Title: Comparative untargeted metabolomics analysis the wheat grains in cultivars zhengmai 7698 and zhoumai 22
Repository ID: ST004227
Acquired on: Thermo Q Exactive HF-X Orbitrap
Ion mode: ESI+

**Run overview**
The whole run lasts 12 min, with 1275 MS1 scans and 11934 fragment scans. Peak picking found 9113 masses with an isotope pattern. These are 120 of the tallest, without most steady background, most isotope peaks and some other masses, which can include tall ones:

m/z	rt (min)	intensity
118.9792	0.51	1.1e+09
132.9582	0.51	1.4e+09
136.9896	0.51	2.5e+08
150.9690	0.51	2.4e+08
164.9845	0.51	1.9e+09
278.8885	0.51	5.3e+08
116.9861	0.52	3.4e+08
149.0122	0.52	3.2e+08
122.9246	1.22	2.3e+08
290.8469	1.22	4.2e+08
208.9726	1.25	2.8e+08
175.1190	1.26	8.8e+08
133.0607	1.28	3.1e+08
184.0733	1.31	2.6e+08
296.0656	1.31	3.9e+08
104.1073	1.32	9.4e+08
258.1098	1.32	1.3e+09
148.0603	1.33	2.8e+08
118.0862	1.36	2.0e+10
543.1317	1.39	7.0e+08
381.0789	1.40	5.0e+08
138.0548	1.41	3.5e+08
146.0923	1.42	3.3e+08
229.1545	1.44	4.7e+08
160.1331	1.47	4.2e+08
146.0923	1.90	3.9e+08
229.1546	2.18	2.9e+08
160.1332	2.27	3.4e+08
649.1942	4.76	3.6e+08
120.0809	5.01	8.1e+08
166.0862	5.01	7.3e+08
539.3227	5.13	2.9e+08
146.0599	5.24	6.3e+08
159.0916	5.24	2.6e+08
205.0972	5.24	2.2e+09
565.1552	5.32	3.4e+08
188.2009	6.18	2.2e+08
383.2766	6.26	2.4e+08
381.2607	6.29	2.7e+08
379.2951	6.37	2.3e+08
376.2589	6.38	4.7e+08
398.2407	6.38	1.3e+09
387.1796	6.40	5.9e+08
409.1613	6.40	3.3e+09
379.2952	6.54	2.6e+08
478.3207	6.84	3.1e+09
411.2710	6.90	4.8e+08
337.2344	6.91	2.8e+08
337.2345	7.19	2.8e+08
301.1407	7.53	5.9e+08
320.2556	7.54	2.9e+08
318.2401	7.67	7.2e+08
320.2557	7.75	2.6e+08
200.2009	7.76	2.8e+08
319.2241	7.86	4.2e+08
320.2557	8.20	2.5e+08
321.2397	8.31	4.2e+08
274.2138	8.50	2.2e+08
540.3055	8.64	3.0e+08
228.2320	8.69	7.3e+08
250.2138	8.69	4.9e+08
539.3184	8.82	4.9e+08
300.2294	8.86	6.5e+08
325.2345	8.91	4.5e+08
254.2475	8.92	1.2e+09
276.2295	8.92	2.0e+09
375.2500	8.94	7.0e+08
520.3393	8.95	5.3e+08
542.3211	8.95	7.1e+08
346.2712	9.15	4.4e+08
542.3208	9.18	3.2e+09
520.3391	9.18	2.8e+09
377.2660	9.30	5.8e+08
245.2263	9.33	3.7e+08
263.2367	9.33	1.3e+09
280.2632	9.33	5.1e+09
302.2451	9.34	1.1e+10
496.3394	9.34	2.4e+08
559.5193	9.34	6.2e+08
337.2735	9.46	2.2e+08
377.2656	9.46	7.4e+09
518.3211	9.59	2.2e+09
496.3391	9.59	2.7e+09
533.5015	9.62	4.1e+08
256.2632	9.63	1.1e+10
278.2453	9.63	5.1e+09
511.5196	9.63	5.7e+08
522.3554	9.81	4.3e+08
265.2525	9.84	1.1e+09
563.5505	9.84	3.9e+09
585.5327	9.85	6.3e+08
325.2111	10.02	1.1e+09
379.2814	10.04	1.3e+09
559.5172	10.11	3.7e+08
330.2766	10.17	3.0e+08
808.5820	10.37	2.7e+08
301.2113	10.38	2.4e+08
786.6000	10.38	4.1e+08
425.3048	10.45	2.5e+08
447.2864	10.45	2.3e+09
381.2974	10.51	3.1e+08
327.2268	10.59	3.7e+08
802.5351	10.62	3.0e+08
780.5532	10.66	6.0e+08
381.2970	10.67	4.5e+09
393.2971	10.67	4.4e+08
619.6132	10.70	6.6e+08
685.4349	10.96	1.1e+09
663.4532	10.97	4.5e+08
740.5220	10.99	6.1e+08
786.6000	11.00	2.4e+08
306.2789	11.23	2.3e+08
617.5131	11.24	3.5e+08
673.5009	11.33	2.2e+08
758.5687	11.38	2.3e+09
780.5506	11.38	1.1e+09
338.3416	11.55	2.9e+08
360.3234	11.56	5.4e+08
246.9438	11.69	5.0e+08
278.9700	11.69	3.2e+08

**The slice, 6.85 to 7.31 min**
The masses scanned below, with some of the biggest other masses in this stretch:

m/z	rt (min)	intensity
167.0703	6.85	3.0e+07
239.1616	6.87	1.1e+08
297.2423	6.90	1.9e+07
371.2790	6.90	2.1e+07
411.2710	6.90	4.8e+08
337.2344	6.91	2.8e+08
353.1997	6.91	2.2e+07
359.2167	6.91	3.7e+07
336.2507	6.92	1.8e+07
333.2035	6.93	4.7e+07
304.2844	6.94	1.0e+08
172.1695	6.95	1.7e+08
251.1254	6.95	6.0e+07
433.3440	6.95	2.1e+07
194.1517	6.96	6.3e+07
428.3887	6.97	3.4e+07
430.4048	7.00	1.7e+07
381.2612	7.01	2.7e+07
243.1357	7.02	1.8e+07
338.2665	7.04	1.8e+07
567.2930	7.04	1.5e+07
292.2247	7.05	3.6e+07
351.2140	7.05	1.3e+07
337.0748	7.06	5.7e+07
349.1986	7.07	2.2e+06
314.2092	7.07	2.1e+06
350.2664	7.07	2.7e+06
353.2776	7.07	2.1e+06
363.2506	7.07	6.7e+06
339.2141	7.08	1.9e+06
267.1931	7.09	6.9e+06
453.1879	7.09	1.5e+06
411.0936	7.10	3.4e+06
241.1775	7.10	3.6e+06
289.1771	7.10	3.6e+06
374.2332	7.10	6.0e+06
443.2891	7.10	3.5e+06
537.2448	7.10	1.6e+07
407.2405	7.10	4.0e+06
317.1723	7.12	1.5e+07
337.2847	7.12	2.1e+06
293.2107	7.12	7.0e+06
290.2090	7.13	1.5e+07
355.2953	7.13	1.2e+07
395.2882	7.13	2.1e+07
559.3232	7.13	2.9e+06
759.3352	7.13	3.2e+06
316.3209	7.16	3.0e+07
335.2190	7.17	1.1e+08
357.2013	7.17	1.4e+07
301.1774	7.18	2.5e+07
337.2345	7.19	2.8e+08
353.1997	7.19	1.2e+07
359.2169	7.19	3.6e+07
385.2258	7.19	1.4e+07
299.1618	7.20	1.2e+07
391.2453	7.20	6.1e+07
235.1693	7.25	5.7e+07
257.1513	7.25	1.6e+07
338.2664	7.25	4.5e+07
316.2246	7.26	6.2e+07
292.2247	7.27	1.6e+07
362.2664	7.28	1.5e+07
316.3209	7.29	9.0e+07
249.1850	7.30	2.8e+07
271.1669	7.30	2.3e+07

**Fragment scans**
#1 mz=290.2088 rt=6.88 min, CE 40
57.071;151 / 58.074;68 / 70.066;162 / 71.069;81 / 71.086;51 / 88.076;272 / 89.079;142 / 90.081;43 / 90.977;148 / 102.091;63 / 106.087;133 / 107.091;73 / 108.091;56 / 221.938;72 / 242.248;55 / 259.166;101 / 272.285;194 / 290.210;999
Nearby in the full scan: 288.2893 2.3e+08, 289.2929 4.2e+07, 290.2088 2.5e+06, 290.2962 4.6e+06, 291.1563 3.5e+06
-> Neutral losses: CH5N to 259.166. Small ions: 106.087 C4H12NO2+, 102.091 C5H12NO+, 88.076 C4H10NO+, 71.086 C5H11+, 70.066 C4H8N+, 57.071 C4H9+. Commonly read as 70.066 (proline immonium), though other structures fit. The spectrum may be mixed.

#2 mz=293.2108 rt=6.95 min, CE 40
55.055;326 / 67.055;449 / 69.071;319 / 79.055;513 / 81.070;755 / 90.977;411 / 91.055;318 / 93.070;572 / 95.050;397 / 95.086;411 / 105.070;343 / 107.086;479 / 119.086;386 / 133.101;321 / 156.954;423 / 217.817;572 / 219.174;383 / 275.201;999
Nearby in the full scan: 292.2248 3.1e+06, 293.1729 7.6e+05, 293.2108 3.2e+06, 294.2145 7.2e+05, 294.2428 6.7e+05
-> Neutral losses: H2O to 275.201. Small ions: 133.101 C10H13+, 119.086 C9H11+, 107.086 C8H11+, 105.070 C8H9+, 95.086 C7H11+, 95.050 C6H7O+, 93.070 C7H9+, 91.055 C7H7+, 81.070 C6H9+, 79.055 C6H7+, 69.071 C5H9+, 67.055 C5H7+, 55.055 C4H7+. Commonly read as 91.055 (benzyl or tropylium), though other structures fit.

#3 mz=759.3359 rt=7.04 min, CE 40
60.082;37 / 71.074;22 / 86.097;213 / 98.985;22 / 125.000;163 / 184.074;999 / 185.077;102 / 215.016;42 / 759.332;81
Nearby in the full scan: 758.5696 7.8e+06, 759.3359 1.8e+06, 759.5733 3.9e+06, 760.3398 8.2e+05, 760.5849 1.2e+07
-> Formula candidates: C42H48N4NaO8+ 0.14. Small ions: 86.097 C5H12N+. The spectrum may be mixed.

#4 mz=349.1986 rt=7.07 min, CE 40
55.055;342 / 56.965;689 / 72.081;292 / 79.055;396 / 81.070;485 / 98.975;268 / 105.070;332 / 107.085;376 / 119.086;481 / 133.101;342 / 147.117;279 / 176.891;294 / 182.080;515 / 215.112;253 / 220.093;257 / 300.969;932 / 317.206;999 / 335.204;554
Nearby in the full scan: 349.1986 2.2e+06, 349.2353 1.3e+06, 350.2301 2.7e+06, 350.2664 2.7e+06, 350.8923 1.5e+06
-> Small ions: 147.117 C11H15+, 133.101 C10H13+, 119.086 C9H11+, 105.070 C8H9+, 81.070 C6H9+, 79.055 C6H7+, 72.081 C4H10N+, 55.055 C4H7+. The spectrum may be mixed.

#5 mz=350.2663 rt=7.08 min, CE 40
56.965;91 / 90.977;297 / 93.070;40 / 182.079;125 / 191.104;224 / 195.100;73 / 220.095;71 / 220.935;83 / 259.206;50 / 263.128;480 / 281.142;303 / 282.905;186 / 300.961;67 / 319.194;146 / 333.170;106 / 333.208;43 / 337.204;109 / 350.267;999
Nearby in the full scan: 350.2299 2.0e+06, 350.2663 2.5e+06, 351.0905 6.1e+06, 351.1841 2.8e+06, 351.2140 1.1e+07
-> Small ions: 93.070 C7H9+. The spectrum may be mixed.

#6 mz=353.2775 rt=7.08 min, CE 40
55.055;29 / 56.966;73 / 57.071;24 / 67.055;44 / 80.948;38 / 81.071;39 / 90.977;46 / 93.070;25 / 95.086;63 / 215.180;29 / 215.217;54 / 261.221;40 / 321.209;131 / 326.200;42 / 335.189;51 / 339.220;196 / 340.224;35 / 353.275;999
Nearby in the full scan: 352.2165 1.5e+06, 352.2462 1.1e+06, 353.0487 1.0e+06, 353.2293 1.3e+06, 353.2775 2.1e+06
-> Small ions: 95.086 C7H11+, 93.070 C7H9+, 81.071 C6H9+, 67.055 C5H7+. The spectrum may be mixed.

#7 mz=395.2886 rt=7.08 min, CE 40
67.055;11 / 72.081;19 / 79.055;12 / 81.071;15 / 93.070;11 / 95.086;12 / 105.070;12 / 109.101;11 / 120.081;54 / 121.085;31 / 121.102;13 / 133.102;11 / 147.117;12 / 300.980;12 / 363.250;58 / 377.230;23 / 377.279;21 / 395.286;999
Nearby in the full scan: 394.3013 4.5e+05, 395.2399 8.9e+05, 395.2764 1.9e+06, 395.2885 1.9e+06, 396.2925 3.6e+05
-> Neutral losses: H2O to 377.279. Small ions: 147.117 C11H15+, 133.102 C10H13+, 121.102 C9H13+, 120.081 C8H10N+, 109.101 C8H13+, 105.070 C8H9+, 95.086 C7H11+, 93.070 C7H9+, 81.071 C6H9+, 79.055 C6H7+, 72.081 C4H10N+, 67.055 C5H7+. Commonly read as 120.081 (phenylalanine immonium), though other structures fit. The spectrum may be mixed.

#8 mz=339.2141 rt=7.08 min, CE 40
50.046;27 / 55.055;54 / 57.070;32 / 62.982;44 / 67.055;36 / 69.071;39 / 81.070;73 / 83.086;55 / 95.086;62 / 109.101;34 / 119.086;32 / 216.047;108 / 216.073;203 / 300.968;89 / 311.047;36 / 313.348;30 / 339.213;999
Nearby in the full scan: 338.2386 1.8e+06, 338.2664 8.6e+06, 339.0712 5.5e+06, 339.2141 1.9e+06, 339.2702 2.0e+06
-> Small ions: 119.086 C9H11+, 109.101 C8H13+, 95.086 C7H11+, 83.086 C6H11+, 81.070 C6H9+, 69.071 C5H9+, 67.055 C5H7+, 57.070 C4H9+, 55.055 C4H7+. The spectrum may be mixed.

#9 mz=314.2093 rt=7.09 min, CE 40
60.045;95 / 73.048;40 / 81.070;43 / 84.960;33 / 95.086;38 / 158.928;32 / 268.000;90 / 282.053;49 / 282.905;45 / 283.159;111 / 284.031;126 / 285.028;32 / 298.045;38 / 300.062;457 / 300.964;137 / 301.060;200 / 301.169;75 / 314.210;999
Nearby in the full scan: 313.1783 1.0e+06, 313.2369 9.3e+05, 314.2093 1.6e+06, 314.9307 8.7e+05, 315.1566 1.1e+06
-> Small ions: 95.086 C7H11+, 81.070 C6H9+, 60.045 C2H6NO+. The spectrum may be mixed.

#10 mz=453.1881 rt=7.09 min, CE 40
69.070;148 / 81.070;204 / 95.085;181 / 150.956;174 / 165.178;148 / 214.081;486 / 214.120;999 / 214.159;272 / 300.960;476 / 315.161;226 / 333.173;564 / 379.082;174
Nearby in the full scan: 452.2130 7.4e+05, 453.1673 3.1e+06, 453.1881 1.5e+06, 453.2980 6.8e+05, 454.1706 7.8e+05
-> Small ions: 95.085 C7H11+, 81.070 C6H9+, 69.070 C5H9+. The spectrum may be mixed.

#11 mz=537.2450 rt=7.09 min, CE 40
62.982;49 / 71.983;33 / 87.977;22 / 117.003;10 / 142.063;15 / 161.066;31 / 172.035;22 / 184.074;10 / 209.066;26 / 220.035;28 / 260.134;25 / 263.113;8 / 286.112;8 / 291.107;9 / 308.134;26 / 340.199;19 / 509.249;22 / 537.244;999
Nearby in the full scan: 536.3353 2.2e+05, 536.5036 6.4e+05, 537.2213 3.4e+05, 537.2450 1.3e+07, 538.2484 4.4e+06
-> Unassigned.

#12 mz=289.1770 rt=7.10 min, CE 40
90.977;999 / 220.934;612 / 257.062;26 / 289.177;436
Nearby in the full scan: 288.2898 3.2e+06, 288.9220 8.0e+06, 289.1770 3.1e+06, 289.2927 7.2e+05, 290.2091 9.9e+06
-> Best ion formula, uncertain: C16H26NaO3+. Another ion of the same compound would help confirm this. Some main peaks are unassigned, so the spectrum may be mixed. The spectrum may be mixed.

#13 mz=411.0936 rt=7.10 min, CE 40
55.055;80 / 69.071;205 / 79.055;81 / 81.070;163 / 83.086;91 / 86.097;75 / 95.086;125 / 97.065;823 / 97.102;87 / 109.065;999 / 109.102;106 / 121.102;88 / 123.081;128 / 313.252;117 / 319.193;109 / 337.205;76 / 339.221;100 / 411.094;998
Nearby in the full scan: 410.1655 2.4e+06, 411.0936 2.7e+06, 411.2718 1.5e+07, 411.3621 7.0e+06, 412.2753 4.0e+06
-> Formula candidates: C18H19O11+ 0.17; C19H15N4O7+ 0.15. Small ions: 123.081 C8H11O+, 121.102 C9H13+, 109.102 C8H13+, 109.065 C7H9O+, 97.102 C7H13+, 97.065 C6H9O+, 95.086 C7H11+, 86.097 C5H12N+, 83.086 C6H11+, 81.070 C6H9+, 79.055 C6H7+, 69.071 C5H9+. The spectrum may be mixed.

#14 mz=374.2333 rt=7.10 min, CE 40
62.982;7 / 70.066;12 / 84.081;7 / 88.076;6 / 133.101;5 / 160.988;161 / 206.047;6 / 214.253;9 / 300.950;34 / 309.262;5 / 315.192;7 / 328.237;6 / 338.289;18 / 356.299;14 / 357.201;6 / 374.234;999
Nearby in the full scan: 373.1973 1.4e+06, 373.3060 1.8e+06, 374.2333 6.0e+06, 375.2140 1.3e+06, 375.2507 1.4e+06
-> [M+Na]+ of C17H37NO4S; probably dodecyl-(2-hydroxy-3-sulfopropyl)-dimethylazanium, CCCCCCCCCCCC[N+](C)(C)CC(O)CS(=O)(=O)[O-] or a near isomer. Confidence 0.72.
Fragment ions: 70.066: C4H8N+; 84.081: C5H10N+; 160.988: C3H6NaO4S+; 214.253: C14H32N+; 374.234: precursor

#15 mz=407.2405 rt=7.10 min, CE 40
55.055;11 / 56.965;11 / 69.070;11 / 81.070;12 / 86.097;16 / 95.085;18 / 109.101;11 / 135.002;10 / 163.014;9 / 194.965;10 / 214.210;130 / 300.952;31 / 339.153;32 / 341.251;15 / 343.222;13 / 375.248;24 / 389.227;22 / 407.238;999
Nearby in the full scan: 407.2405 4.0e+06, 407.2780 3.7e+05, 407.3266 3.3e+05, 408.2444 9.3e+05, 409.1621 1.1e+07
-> Small ions: 109.101 C8H13+, 95.085 C7H11+, 86.097 C5H12N+, 81.070 C6H9+, 69.070 C5H9+, 55.055 C4H7+.

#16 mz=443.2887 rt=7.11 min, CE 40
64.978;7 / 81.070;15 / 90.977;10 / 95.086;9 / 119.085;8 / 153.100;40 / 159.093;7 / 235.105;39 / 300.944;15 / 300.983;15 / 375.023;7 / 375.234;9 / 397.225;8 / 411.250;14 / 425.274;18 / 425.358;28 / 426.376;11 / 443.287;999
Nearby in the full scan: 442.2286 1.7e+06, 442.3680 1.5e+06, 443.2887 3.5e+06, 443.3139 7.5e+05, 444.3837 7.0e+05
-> Small ions: 95.086 C7H11+, 81.070 C6H9+.

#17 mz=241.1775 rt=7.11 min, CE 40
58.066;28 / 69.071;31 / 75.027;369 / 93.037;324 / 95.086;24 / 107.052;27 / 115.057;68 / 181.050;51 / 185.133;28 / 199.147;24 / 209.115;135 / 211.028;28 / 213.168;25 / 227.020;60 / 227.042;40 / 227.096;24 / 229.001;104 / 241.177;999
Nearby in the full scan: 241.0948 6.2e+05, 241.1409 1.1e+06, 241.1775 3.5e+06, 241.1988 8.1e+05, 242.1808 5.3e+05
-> Best ion formula, uncertain: C12H26NaO3+. This spectrum alone may not be enough to confirm it. The spectrum may be mixed.

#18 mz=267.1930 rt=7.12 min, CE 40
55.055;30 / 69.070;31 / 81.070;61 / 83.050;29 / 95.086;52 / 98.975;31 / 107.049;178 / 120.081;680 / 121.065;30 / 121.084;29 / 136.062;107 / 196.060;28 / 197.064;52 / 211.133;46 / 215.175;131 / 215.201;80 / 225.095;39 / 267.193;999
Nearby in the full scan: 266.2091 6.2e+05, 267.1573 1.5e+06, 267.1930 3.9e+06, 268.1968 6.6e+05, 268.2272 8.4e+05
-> Unknown.

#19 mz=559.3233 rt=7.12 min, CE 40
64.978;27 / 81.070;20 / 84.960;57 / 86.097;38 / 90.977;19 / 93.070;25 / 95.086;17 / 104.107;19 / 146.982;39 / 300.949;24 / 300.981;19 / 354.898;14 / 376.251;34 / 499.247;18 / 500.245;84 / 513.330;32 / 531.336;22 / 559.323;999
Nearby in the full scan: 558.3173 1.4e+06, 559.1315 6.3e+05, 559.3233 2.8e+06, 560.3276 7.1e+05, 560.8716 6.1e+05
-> Small ions: 104.107 C5H14NO+, 95.086 C7H11+, 93.070 C7H9+, 86.097 C5H12N+, 81.070 C6H9+. Commonly read as 104.107 (choline), 86.097 (leucine or isoleucine immonium), though other structures fit.

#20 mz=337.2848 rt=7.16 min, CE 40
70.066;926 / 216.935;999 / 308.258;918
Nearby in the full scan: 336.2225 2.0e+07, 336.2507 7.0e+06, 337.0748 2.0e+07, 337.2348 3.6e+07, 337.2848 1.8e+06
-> Best ion formula, uncertain: C20H37N2O2+. Another ion of the same compound would help confirm this. Confidence 0.71. The spectrum may be mixed.
Fragment ions: 70.066: C4H8N+; 308.258: C19H34NO2+ loss of CH3N

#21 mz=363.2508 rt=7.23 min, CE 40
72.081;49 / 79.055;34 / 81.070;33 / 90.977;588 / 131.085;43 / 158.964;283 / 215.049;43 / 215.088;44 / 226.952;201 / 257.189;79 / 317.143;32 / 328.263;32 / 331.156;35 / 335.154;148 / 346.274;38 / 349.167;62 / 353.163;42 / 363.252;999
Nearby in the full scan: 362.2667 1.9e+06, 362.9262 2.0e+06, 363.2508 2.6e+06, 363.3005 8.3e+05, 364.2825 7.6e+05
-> The ion is C20H36NaO4+. Another ion of the same compound would help confirm this. Some main peaks are unassigned, so the spectrum may be mixed. The spectrum may be mixed.

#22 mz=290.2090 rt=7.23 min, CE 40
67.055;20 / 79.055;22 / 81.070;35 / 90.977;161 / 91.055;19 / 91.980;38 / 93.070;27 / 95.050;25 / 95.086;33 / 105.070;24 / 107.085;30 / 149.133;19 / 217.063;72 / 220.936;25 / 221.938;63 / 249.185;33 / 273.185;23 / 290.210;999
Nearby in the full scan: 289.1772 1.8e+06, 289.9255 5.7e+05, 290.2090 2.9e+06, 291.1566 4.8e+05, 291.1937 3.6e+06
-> Small ions: 149.133 C11H17+, 107.085 C8H11+, 95.086 C7H11+, 95.050 C6H7O+, 93.070 C7H9+, 81.070 C6H9+, 79.055 C6H7+, 67.055 C5H7+.

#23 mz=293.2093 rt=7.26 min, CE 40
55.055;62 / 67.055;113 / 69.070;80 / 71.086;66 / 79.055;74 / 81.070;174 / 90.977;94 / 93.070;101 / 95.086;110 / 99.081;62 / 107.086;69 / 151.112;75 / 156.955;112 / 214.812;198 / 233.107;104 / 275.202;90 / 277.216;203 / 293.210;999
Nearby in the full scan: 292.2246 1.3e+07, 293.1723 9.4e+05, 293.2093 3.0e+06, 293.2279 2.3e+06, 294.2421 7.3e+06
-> Small ions: 99.081 C6H11O+, 95.086 C7H11+, 93.070 C7H9+, 81.070 C6H9+, 79.055 C6H7+, 71.086 C5H11+, 69.070 C5H9+, 67.055 C5H7+. The spectrum may be mixed.

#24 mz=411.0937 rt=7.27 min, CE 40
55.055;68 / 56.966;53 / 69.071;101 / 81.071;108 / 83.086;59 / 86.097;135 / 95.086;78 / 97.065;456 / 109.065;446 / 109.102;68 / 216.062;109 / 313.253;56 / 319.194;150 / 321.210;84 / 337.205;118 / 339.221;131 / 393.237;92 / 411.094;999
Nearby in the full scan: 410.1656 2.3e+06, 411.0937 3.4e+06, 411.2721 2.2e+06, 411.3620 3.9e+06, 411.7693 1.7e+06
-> Small ions: 109.102 C8H13+, 109.065 C7H9O+, 97.065 C6H9O+, 95.086 C7H11+, 86.097 C5H12N+, 83.086 C6H11+, 81.071 C6H9+, 69.071 C5H9+, 55.055 C4H7+. Commonly read as 86.097 (leucine or isoleucine immonium), though other structures fit. The spectrum may be mixed.

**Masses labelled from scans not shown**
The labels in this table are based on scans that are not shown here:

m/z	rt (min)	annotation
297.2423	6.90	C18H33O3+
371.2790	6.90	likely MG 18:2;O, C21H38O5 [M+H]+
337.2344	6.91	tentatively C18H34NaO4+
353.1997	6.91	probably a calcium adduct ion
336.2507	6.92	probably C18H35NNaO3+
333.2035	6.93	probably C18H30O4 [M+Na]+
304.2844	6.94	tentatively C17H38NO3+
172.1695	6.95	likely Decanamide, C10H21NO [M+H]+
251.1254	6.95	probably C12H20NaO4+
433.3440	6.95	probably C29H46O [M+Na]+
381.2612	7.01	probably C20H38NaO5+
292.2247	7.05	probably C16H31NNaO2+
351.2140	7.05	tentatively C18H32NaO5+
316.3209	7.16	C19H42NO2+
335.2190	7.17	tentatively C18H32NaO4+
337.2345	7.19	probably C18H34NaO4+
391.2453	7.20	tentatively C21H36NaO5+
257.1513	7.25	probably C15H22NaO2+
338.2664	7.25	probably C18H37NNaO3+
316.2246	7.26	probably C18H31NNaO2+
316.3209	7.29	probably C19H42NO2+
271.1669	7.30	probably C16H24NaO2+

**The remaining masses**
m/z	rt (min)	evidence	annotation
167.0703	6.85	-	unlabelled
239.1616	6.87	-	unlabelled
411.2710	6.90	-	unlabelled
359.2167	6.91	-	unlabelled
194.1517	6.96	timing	probably [M+Na]+ of the molecule that gives 172.1695 (likely Decanamide)
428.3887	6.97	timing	probably [M+NH4]+ of the molecule that gives 433.3440 (C29H46O)
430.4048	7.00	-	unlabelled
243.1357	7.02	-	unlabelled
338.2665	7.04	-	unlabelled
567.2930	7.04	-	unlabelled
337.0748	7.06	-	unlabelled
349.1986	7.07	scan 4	unlabelled
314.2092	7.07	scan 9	unlabelled
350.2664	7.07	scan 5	unlabelled
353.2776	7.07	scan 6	unlabelled
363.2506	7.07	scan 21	probably C20H36NaO4+ (the spectrum may be mixed)
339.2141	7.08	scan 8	unlabelled
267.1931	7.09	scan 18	unlabelled
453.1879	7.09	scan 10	unlabelled
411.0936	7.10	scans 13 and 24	unlabelled
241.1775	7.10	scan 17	tentatively C12H26NaO3+ (the spectrum may be mixed)
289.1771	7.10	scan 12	tentatively C16H26NaO3+ (the spectrum may be mixed)
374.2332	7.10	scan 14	likely dodecyl-(2-hydroxy-3-sulfopropyl)-dimethylazanium or an isomer, C17H37NO4S [M+Na]+, usually a lab contaminant
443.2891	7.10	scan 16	unlabelled
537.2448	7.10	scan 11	unlabelled
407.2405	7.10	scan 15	unlabelled
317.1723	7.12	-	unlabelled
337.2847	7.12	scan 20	tentatively C20H37N2O2+ (the spectrum may be mixed)
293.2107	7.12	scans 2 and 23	unlabelled
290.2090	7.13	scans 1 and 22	unlabelled
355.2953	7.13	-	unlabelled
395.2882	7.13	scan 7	unlabelled
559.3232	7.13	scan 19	unlabelled
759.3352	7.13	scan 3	unlabelled
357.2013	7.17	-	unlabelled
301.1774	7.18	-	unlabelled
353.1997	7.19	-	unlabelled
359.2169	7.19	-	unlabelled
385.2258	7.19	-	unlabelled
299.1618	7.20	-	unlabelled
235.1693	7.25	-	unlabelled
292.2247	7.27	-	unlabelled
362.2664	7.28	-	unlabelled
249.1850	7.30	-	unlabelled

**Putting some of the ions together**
- At 6.95 min, 2 masses probably come from one molecule, likely Decanamide (C10H21NO): 172.1695 [M+H]+ and 194.1517 [M+Na]+.
- At 6.95 min, 2 masses probably come from one molecule, C29H46O: 433.3440 [M+Na]+ and 428.3887 [M+NH4]+.